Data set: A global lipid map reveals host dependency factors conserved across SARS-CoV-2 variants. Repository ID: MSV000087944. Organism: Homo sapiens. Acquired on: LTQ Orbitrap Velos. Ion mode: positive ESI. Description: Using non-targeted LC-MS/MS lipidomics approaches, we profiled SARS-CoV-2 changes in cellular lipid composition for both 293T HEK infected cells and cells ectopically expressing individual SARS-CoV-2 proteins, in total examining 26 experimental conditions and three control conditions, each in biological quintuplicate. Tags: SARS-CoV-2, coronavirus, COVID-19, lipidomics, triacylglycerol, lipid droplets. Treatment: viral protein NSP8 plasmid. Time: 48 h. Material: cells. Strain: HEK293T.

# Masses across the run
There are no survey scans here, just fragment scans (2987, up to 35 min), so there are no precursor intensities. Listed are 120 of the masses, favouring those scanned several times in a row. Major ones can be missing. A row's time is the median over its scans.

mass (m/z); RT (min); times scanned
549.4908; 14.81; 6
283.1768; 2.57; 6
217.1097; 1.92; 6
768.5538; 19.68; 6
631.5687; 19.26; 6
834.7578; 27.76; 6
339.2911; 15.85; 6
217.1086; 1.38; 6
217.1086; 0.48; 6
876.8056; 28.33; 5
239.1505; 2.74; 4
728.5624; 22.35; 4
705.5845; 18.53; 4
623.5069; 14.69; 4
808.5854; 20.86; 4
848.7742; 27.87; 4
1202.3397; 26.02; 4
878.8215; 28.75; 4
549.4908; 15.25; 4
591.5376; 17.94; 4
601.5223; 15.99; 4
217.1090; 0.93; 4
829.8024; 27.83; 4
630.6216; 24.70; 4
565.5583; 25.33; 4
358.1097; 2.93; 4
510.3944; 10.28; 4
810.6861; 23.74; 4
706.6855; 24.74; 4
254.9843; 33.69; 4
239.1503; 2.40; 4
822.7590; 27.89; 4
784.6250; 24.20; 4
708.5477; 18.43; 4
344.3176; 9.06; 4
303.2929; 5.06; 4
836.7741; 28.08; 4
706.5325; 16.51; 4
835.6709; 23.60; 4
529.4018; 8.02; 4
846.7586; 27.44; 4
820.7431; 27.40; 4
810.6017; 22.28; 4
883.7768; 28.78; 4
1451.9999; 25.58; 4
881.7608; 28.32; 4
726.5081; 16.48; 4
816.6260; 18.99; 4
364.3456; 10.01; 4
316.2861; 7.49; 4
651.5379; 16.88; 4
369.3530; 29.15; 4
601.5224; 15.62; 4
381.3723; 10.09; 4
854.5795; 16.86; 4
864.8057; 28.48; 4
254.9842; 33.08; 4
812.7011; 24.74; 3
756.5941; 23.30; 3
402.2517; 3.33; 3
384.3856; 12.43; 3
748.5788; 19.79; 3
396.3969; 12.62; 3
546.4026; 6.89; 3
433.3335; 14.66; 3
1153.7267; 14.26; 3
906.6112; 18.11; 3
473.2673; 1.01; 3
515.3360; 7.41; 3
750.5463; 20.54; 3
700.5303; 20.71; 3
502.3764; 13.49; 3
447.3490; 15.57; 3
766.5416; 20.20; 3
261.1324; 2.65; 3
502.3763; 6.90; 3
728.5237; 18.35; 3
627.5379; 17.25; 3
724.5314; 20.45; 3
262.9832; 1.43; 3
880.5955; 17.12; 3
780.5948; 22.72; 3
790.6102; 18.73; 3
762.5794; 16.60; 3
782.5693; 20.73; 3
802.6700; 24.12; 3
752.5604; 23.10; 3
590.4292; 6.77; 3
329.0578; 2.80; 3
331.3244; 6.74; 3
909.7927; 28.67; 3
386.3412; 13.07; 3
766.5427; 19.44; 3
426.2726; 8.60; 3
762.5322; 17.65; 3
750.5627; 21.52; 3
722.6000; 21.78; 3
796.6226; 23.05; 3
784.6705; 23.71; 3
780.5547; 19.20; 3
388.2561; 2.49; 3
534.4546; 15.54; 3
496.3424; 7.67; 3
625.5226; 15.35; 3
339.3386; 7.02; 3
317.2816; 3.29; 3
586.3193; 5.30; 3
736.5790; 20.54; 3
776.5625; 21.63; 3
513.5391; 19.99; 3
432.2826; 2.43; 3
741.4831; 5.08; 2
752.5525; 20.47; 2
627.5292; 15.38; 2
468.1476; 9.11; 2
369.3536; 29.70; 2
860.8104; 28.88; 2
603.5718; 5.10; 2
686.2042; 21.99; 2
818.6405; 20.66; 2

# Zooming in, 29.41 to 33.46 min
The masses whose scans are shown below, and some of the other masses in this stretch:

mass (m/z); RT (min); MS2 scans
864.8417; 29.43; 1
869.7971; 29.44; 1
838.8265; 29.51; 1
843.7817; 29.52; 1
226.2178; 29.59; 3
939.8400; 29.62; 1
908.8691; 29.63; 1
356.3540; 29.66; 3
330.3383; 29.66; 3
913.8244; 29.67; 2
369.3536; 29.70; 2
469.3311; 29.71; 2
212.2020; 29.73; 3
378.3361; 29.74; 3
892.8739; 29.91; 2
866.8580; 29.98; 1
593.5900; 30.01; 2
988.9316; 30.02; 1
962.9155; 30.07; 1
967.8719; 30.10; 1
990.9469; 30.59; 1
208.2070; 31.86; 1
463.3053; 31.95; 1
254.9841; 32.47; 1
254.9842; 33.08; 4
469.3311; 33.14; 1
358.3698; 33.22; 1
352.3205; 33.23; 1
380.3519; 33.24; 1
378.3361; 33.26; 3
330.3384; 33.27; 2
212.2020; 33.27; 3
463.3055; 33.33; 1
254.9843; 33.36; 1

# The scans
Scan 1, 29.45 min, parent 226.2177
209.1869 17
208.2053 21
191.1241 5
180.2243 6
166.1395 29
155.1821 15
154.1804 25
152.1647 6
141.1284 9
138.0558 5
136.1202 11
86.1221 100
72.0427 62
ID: Ion formula probably C14H28NO+. This scan alone may not settle the call. Some main peaks are unassigned, so the spectrum may be mixed.

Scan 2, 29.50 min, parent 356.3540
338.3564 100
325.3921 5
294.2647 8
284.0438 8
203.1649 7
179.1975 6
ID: Ion formula probably C22H46NO2+. Some main peaks are unassigned, so the spectrum may be mixed.

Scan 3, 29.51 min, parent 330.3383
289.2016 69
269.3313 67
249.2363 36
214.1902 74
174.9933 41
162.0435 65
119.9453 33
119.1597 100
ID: Ion formula probably C20H44NO2+. Some main peaks are unassigned, so the spectrum may be mixed.

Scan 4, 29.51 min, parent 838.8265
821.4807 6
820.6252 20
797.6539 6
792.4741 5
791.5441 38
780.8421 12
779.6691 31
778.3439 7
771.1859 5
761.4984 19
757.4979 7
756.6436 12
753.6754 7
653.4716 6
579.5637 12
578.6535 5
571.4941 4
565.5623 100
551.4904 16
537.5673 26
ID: Ion formula probably C53H108NO5+.

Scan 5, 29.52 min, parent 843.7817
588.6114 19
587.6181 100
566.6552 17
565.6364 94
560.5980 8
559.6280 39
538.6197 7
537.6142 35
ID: Ion formula probably C53H104NaO5+. This ion alone may not settle the call.

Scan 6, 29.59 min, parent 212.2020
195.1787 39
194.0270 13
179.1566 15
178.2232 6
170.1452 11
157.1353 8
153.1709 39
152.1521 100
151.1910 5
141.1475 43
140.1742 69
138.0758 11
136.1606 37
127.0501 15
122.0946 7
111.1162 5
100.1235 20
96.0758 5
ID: Ion formula probably C13H26NO+. Some main peaks are unassigned, so the spectrum may be mixed.

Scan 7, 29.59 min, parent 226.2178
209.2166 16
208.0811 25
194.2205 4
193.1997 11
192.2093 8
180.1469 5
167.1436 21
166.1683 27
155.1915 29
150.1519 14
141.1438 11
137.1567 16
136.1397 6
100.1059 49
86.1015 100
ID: Ion formula probably C14H28NO+. This scan alone may not settle the call. Some main peaks are unassigned, so the spectrum may be mixed.

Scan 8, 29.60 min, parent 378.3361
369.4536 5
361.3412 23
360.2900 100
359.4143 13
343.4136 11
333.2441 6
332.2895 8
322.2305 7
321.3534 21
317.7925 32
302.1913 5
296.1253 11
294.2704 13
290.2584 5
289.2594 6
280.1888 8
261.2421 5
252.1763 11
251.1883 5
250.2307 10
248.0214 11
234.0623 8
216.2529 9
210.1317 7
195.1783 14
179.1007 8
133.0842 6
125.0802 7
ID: Ion formula C22H45NNaO2+; adduct and structure open. This ion alone may not settle the call. Some main peaks are unassigned, so the spectrum may be mixed.

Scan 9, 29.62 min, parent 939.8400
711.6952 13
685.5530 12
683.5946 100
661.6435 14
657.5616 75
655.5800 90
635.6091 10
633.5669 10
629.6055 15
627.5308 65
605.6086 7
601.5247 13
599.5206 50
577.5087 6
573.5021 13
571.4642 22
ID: Ion formula probably C59H112NaO6+. This scan alone may not settle the call.

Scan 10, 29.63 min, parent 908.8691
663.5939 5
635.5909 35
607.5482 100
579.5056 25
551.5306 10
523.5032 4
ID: Ion formula probably C57H114NO6+.

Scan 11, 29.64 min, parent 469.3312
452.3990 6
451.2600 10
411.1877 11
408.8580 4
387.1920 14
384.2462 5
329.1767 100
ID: Ion formula probably C28H46NaO4+. This scan alone may not settle the call. Some main peaks are unassigned, so the spectrum may be mixed.

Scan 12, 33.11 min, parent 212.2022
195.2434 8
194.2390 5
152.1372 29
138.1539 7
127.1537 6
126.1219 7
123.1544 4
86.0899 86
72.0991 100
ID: Ion formula probably C13H26NO+. Some main peaks are unassigned, so the spectrum may be mixed.

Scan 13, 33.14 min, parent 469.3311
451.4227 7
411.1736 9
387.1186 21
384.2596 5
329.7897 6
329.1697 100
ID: Ion formula probably C28H46NaO4+. This scan alone may not settle the call.

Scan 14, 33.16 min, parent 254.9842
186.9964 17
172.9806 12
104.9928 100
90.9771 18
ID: Probably not a sample metabolite as such: salt cluster ion, C5H7O6Na4+. Confidence 0.97.

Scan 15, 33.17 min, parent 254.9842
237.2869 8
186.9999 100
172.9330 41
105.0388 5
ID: Probably not a sample metabolite as such: salt cluster ion, C5H7O6Na4+. This scan alone may not settle the call. Confidence 0.95.

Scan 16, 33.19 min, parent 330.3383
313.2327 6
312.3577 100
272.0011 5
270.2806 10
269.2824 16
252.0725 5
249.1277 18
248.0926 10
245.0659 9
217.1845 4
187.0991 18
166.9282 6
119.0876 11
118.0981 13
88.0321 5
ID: Ion formula probably C20H44NO2+. Some main peaks are unassigned, so the spectrum may be mixed.

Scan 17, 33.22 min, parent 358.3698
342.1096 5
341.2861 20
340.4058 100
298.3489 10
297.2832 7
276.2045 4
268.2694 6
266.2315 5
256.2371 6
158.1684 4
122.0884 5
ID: Ion formula C22H48NO2+; adduct and structure open.

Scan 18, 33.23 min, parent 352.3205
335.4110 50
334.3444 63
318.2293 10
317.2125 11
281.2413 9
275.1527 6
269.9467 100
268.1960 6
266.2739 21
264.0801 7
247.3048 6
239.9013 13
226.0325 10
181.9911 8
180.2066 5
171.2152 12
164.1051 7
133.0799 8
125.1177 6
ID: Ion formula C20H43NNaO2+; adduct and structure open. This ion alone may not settle the call. Some main peaks are unassigned, so the spectrum may be mixed.

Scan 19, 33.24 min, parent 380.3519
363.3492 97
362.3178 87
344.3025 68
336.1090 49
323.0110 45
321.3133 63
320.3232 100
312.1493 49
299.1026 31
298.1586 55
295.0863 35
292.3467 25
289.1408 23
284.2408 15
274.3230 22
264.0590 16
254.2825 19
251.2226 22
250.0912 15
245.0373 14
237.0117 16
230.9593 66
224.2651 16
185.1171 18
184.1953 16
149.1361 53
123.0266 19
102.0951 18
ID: Ion formula probably C22H47NNaO2+. This ion alone may not settle the call.

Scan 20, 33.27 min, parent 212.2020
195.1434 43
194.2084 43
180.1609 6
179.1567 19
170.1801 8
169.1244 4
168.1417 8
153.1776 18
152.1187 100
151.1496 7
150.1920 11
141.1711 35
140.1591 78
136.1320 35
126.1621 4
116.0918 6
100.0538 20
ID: Ion formula probably C13H26NO+. Some main peaks are unassigned, so the spectrum may be mixed.

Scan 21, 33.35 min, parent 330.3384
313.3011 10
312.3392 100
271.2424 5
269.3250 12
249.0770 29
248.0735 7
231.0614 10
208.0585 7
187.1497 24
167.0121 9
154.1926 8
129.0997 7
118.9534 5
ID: Ion formula C20H44NO2+; adduct and structure open. Some main peaks are unassigned, so the spectrum may be mixed.

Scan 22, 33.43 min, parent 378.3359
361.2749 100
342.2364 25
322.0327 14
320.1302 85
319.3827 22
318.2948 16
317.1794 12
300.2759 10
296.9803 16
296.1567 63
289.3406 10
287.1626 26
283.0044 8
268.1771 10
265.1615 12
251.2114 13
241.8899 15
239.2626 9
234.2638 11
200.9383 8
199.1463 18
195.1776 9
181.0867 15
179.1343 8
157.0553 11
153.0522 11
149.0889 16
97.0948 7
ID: Ion formula C22H45NNaO2+; adduct and structure open. This ion alone may not settle the call. Some main peaks are unassigned, so the spectrum may be mixed.

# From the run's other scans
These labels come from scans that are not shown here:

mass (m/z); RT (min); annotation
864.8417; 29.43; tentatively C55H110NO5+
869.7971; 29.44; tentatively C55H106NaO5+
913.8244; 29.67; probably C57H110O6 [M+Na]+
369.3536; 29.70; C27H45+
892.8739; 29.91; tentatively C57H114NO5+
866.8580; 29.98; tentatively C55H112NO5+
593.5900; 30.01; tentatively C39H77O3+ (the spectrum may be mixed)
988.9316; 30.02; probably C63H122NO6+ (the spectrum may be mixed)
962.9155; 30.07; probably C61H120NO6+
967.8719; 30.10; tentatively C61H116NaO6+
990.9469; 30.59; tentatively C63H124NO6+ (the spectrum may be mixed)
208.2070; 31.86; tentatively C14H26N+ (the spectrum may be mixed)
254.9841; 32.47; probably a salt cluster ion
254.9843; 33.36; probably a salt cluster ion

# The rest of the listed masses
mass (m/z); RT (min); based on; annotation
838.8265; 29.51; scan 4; tentatively C53H108NO5+
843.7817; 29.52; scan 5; tentatively C53H104NaO5+
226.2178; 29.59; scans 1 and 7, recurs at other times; tentatively C14H28NO+ (the spectrum may be mixed) (perhaps background, or a peak's tail)
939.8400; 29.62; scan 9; tentatively C59H112NaO6+
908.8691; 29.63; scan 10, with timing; probably [M+NH4]+ of the molecule that gives 913.8244 (C57H110O6)
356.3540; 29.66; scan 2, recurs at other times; tentatively C22H46NO2+ (the spectrum may be mixed) (perhaps background, or a peak's tail)
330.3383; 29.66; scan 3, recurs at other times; tentatively C20H44NO2+ (the spectrum may be mixed) (perhaps background, or a peak's tail)
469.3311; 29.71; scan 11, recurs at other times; tentatively C28H46NaO4+ (the spectrum may be mixed) (perhaps background, or a peak's tail)
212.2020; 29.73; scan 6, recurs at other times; tentatively C13H26NO+ (the spectrum may be mixed) (perhaps background, or a peak's tail)
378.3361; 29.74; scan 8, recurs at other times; probably C22H45NNaO2+ (the spectrum may be mixed) (perhaps background, or a peak's tail)
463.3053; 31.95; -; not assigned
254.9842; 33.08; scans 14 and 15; probably a salt cluster ion
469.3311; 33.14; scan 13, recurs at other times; tentatively C28H46NaO4+ (perhaps background, or a peak's tail)
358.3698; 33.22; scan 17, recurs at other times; probably C22H48NO2+ (perhaps background, or a peak's tail)
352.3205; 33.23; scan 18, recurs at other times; probably C20H43NNaO2+ (the spectrum may be mixed) (perhaps background, or a peak's tail)
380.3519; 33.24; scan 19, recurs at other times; tentatively C22H47NNaO2+ (perhaps background, or a peak's tail)
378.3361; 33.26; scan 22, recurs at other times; probably C22H45NNaO2+ (the spectrum may be mixed) (perhaps background, or a peak's tail)
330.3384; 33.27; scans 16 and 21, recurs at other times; tentatively C20H44NO2+ (the spectrum may be mixed) (perhaps background, or a peak's tail)
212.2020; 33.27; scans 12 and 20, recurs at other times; tentatively C13H26NO+ (the spectrum may be mixed) (perhaps background, or a peak's tail)
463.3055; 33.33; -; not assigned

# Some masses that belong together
- At 29.67 min, 2 masses probably come from one molecule, C57H110O6: 913.8244 [M+Na]+ and 908.8691 [M+NH4]+.